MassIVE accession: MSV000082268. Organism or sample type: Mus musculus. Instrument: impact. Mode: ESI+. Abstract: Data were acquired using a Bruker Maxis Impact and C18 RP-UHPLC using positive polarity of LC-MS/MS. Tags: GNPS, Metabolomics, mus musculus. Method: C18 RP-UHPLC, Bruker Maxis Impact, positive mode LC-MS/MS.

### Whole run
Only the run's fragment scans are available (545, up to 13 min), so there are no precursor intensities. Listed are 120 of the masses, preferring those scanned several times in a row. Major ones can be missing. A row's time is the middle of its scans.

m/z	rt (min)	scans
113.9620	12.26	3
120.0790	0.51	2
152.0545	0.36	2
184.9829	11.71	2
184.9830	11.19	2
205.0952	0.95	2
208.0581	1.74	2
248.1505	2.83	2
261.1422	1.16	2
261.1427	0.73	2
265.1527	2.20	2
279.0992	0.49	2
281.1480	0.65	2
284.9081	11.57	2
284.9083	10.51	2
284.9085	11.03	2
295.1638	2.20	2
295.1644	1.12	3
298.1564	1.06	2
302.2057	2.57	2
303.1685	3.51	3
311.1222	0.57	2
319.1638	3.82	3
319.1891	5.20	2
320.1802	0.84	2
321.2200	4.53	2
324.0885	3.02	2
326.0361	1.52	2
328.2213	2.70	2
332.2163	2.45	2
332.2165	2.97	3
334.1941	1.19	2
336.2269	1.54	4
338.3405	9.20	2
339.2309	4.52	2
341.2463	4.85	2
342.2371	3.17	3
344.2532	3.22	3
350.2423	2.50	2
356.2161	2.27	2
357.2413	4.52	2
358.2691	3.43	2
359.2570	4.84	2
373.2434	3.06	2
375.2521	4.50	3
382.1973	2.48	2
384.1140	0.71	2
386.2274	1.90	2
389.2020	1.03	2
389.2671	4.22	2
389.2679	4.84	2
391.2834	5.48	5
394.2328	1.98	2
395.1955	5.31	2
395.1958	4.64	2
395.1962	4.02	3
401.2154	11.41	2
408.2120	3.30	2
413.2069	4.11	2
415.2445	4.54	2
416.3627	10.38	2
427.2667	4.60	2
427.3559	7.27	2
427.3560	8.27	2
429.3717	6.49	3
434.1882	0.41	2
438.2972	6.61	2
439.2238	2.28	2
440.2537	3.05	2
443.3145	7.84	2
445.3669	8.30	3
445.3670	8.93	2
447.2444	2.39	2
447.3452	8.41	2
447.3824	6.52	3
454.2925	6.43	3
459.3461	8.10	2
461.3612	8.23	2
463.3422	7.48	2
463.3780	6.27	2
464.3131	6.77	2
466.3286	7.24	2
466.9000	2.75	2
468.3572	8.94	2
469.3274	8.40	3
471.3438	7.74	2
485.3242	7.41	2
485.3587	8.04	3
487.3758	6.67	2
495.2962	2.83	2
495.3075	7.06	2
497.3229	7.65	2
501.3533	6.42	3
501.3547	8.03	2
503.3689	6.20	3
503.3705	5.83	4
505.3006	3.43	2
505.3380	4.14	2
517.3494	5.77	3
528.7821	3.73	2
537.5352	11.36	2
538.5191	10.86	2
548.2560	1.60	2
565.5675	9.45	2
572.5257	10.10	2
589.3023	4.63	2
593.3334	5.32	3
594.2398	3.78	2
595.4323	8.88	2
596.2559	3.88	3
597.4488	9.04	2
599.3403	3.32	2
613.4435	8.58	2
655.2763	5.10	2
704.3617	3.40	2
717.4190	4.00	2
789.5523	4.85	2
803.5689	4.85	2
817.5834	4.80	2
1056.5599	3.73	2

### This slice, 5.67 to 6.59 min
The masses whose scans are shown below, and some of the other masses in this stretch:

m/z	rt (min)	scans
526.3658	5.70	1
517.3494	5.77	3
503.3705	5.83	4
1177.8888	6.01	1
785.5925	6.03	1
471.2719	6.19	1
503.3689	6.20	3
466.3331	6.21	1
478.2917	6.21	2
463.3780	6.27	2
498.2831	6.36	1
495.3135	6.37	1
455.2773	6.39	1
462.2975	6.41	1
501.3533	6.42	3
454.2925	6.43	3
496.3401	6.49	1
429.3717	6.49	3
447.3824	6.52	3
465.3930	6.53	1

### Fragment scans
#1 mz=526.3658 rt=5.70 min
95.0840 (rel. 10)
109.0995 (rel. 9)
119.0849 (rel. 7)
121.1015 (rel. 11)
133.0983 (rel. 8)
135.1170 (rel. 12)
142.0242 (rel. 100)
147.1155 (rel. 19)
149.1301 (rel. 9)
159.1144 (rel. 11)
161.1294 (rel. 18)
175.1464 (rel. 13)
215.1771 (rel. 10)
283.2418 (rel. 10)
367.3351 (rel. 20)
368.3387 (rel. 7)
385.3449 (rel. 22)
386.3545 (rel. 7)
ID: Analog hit: a known compound | CC(C)CCCC(C)C1CCC2C3CC=C4CC(OP(=O)(O)OCCN)CCC4(C)C3CCC12C | [M+H]+ | delta +15.9949 | +O. That gives C29H52NO5P ([M+H]+). The link is tentative.
Peaks: m/z 95.0840 C7H11+; m/z 109.0995 C8H13+; m/z 119.0849 C9H11+; m/z 133.0983 C10H13+; m/z 135.1170 C10H15+; m/z 142.0242 C2H9NO4P+; m/z 147.1155 C11H15+; m/z 149.1301 C11H17+; m/z 159.1144 C12H15+; m/z 161.1294 C12H17+; m/z 175.1464 C13H19+; m/z 215.1771 C16H23+; m/z 385.3449 C27H45O+ loss of C2H8NO4P

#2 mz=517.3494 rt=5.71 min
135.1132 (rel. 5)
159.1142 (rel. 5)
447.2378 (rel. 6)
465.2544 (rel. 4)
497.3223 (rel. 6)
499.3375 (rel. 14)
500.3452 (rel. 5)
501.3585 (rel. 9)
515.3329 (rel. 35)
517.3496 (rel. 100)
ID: Best ion formula, uncertain: C29H50NaO6+.

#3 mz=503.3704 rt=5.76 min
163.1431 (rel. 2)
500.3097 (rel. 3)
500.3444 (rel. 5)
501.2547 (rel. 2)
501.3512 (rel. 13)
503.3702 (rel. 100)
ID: Best ion formula, uncertain: C31H51O5+. A better scan would help confirm this.

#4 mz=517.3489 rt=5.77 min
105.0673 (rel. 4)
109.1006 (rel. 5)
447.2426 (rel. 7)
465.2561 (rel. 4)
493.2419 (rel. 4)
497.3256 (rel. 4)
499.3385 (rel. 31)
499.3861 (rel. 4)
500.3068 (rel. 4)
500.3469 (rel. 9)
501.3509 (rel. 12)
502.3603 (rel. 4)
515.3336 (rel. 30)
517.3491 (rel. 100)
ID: Best ion formula, uncertain: C29H50NaO6+.

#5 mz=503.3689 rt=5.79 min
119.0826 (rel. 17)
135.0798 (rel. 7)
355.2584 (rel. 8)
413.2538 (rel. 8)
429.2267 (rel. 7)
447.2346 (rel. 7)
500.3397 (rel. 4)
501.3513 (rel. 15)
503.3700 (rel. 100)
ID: Best ion formula, uncertain: C31H51O5+. A better scan would help confirm this.

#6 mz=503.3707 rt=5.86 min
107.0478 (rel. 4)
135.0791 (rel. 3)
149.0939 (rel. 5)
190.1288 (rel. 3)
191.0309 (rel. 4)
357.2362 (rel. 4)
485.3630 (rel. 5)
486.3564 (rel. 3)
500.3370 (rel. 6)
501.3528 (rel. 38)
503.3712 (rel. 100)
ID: Best ion formula, uncertain: C31H51O5+. A better scan would help confirm this.

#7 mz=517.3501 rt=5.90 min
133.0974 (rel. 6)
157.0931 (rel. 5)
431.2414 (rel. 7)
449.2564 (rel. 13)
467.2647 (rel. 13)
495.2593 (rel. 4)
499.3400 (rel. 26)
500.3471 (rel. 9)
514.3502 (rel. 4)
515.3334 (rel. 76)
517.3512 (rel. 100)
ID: Formula candidates: C31H49O6+ 0.89. If right, neutral C31H48O6, [M+H]+. If C31H49O6+: assigned product ions: 499.3400 C31H47O5+, 431.2414 C25H35O6+. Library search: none.

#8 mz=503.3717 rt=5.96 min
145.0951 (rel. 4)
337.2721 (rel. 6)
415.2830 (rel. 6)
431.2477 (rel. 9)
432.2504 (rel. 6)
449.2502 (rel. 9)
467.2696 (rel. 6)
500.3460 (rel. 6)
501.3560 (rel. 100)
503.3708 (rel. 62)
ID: Best ion formula, uncertain: C31H51O5+. A better scan would help confirm this.

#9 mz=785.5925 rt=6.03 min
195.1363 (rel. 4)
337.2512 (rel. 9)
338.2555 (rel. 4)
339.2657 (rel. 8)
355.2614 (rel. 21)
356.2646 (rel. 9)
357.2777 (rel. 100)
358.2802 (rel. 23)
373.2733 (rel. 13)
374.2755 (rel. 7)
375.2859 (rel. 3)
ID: Composition C48H81O8+; not identified further. (p = 1.00). Likely class: Steroids and steroid derivatives.
Peaks: m/z 337.2512 C24H33O+; m/z 339.2657 C24H35O+; m/z 355.2614 C24H35O2+; m/z 357.2777 C24H37O2+; m/z 373.2733 C24H37O3+

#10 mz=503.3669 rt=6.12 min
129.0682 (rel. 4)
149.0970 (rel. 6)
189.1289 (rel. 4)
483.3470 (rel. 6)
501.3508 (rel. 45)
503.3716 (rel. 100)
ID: Best ion formula, uncertain: C31H51O5+. A better scan would help confirm this.

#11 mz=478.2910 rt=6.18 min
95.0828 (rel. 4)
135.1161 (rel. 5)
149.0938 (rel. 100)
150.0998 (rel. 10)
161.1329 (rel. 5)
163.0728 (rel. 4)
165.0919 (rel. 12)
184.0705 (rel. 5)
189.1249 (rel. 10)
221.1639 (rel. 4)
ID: Best ion formula, uncertain: C23H45NO7P+. A better scan would help confirm this. (p = 0.79).
Peaks: m/z 135.1161 C10H15+; m/z 149.0938 C10H13O+; m/z 163.0728 C10H11O2+; m/z 184.0705 C5H15NO4P+; m/z 189.1249 C13H17O+

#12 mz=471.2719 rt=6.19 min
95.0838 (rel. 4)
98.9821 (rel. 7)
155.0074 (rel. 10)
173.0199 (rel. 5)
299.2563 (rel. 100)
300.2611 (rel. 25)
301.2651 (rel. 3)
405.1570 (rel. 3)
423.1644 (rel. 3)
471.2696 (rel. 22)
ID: [M+H]+ of LPG 15:0, C21H43O9P. (p = 0.96).
Peaks: m/z 98.9821 H4O4P+; m/z 155.0074 C3H8O5P+; m/z 299.2563 C18H35O3+ loss of C3H9O6P; m/z 471.2696 C21H44O9P+ (precursor)

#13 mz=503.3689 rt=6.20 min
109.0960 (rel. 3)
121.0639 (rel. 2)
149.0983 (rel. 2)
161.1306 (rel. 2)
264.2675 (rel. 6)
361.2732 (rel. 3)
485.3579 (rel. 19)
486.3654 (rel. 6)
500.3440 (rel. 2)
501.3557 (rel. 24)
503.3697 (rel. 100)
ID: Best ion formula, uncertain: C29H52NaO5+.

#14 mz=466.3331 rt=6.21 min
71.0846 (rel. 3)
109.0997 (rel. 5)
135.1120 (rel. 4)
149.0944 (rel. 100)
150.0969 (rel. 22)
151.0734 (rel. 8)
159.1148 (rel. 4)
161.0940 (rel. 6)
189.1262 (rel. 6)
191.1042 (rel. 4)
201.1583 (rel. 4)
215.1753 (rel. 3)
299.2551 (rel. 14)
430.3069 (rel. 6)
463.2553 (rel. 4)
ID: Composition C27H48NO3S+; not identified further. A better scan would help confirm this. (p = 0.96).
Peaks: m/z 109.0997 C8H13+; m/z 149.0944 C10H13O+; m/z 151.0734 C9H11O2+; m/z 161.0940 C11H13O+; m/z 189.1262 C13H17O+; m/z 191.1042 C12H15O2+; m/z 299.2551 C18H35O3+ loss of C9H13NS; m/z 430.3069 C27H44NOS+ loss of 2 H2O

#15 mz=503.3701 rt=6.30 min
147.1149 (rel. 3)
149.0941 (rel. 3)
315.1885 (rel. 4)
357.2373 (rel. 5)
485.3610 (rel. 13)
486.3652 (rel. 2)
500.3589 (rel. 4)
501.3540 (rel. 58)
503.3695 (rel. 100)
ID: Best ion formula, uncertain: C31H51O5+. A better scan would help confirm this.

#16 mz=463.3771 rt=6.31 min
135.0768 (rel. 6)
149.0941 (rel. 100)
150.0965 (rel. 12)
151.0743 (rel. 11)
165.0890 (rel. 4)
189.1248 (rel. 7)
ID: Best ion formula, uncertain: C29H51O4+. (p = 0.83).
Peaks: m/z 149.0941 C10H13O+; m/z 151.0743 C9H11O2+; m/z 189.1248 C13H17O+

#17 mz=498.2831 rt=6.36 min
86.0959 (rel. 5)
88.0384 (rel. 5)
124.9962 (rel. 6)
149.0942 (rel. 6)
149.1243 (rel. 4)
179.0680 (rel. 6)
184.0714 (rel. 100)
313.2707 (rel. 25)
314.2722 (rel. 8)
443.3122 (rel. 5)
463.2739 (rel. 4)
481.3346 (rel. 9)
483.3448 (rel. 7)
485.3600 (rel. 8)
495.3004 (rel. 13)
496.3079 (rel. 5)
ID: Probably LPS 16:0, C22H44NO9P, as [M+H]+. A better scan would help confirm this. (p = 0.71).
Peaks: m/z 86.0959 C5H12N+; m/z 88.0384 C3H6NO2+; m/z 149.0942 C10H13O+; m/z 179.0680 C10H11O3+; m/z 184.0714 C5H15NO4P+; m/z 313.2707 C19H37O3+ loss of C3H8NO6P

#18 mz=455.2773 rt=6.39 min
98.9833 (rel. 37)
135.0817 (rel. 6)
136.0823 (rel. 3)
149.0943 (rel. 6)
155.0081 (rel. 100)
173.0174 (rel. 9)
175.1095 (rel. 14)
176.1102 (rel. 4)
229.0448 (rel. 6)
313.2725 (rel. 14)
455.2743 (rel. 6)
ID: Ion C21H44O8P+, likely [M+H]+ of C21H43O8P; structure open. (p = 0.93). Likely class: Glycerophospholipids.
Peaks: m/z 98.9833 H4O4P+; m/z 149.0943 C10H13O+; m/z 155.0081 C3H8O5P+; m/z 173.0174 C3H10O6P+; m/z 175.1095 C12H15O+; m/z 229.0448 C6H14O7P+; m/z 313.2725 C19H37O3+ loss of C2H7O5P; m/z 455.2743 C21H44O8P+ (precursor)

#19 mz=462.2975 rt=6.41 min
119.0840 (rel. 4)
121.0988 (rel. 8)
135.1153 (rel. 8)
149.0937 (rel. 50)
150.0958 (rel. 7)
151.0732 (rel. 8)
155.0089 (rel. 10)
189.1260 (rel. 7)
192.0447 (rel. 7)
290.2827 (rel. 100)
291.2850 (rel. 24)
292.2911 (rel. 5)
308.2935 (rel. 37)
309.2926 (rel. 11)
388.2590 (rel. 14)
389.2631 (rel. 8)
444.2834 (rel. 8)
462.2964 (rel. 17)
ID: Probably LPE O-18:3, C23H44NO6P, as [M+H]+. (p = 0.84).
Peaks: m/z 119.0840 C9H11+; m/z 121.0988 C9H13+; m/z 135.1153 C10H15+; m/z 149.0937 C10H13O+; m/z 151.0732 C9H11O2+; m/z 155.0089 C3H8O5P+; m/z 189.1260 C13H17O+; m/z 290.2827 C20H36N+ loss of C3H9O6P; m/z 308.2935 C20H38NO+ loss of C3H7O5P; m/z 388.2590 C20H39NO4P+ loss of C3H6O2; m/z 444.2834 C23H43NO5P+ loss of H2O; m/z 462.2964 C23H45NO6P+ (precursor)

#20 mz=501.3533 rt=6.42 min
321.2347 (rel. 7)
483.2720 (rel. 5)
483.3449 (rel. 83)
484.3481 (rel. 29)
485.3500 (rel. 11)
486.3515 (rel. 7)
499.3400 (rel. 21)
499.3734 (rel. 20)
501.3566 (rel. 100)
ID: Formula candidates: C31H49O5+ 0.72. If right, neutral C31H48O5, [M+H]+. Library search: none.

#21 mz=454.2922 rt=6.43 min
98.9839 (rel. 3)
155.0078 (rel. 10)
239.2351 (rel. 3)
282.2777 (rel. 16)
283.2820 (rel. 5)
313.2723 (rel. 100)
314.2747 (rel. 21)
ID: lysophosphatidylethanolamine; LPE 16:0; C21H44NO7P; [M+H]+.
Peaks: m/z 155.0078 C3H8O5P+; m/z 282.2777 C18H36NO+ loss of C3H9O6P; m/z 313.2723 C19H37O3+ loss of C2H8NO4P

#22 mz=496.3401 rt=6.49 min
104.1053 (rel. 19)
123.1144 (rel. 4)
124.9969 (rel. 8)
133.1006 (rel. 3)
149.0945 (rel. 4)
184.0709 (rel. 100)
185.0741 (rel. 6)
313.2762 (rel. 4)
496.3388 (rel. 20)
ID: [M+H]+ of LPC 16:0, C24H50NO7P (rule-based lipid annotation). The spectrum gives chain length, not branching or attachment site.
Peaks: m/z 104.1053 C5H14NO+; m/z 184.0709 C5H15NO4P+; m/z 496.3388 C24H51NO7P+ (precursor)

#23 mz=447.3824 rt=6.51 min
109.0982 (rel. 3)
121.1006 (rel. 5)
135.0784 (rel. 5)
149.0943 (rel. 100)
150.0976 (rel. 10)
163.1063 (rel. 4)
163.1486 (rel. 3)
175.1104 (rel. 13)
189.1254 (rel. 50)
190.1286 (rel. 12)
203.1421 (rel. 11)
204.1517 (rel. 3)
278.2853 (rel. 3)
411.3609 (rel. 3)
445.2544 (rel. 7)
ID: Ion C29H51O3+, likely [M+H]+ of C29H50O3; structure open. (p = 0.95).
Peaks: m/z 121.1006 C9H13+; m/z 135.0784 C9H11O+; m/z 149.0943 C10H13O+; m/z 175.1104 C12H15O+; m/z 189.1254 C13H17O+; m/z 203.1421 C14H19O+
Candidates for C29H50O3 [M+H]+, with the chance of each: 7% 13-hydroxy-alpha-tocopherol, Cc1c(C)c2c(c(C)c1O)CCC(C)(CCCC(C)CCCC(C)CCCC(C)CO)O2; 5% Cc1c(C)c2c(c(C)c1O)CCC(C)(CCCC(C)CCCC(C)CCCC(C)(C)O)O2; 3% Tocopherylquinone, CC1=C(C)C(=O)C(CCC(C)(O)CCCC(C)CCCC(C)CCCC(C)C)=C(C)C1=O; 85% none of these

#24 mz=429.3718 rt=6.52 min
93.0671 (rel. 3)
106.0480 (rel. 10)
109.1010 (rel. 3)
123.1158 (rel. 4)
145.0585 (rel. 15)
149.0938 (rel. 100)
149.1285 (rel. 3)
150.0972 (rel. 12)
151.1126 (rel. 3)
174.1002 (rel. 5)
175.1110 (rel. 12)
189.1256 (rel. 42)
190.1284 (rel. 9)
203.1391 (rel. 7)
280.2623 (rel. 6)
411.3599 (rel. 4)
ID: Composition C29H49O2+; not identified further. (p = 1.00).
Peaks: m/z 149.0938 C10H13O+; m/z 175.1110 C12H15O+; m/z 189.1256 C13H17O+; m/z 203.1391 C14H19O+
Candidates for C29H48O2 [M+H]+, with the chance of each: 9% CC(C)=CCCC(C)CCCC(C)CCCC1(C)CCc2c(C)c(O)c(C)c(C)c2O1; 6% Cc1cc(C)c2c(c1C)OC(C)(CCCC(C)CCCC(C)CCCC1(C)CO1)CC2 (in silico); 4% Cc1cc(C)c2c(c1C)OC(C)(CCCC(C)CCCC(C)CCCC(C)C=O)CC2 (in silico); 81% none of these

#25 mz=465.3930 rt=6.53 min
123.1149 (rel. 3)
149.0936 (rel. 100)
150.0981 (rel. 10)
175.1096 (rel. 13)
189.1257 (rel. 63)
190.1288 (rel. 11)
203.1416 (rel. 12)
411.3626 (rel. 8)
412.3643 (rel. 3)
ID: Ion C29H53O4+, likely [M+H]+ of C29H52O4; structure open. (p = 0.77).
Peaks: m/z 149.0936 C10H13O+; m/z 175.1096 C12H15O+; m/z 189.1257 C13H17O+; m/z 203.1416 C14H19O+

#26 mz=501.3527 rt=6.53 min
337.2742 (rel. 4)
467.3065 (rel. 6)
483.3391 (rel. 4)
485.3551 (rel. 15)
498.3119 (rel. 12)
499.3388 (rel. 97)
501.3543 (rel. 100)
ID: Best ion formula, uncertain: C29H50NaO5+. A better scan would help confirm this.

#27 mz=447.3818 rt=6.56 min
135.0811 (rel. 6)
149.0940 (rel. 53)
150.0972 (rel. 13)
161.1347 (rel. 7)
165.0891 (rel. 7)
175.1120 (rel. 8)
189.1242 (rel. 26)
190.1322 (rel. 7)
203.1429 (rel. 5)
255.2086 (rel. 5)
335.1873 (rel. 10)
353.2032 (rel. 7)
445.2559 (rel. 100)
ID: Ion C29H51O3+, likely [M+H]+ of C29H50O3; structure open. Much of the strong signal is not assigned to this ion.

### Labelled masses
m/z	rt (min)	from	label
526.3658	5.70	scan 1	probably C29H52NO5P [M+H]+
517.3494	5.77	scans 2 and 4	tentatively C29H50NaO6+
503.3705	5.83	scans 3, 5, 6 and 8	tentatively C31H51O5+
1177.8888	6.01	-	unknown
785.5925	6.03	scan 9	C48H81O8+
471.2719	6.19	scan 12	LPG 15:0, C21H43O9P [M+H]+
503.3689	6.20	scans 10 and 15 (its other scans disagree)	tentatively C31H51O5+
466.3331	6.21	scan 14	probably C27H48NO3S+
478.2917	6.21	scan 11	tentatively C23H45NO7P+
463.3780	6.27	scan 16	tentatively C29H51O4+
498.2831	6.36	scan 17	likely LPS 16:0, C22H44NO9P [M+H]+
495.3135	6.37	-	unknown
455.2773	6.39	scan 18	probably C21H43O8P [M+H]+
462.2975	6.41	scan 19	likely LPE O-18:3, C23H44NO6P [M+H]+
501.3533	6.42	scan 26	tentatively C29H50NaO5+
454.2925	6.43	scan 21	LPE 16:0, C21H44NO7P [M+H]+
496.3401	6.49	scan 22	LPC 16:0, C24H50NO7P [M+H]+
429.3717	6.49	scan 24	C29H49O2+
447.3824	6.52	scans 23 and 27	probably C29H50O3 [M+H]+
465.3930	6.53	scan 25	probably C29H52O4 [M+H]+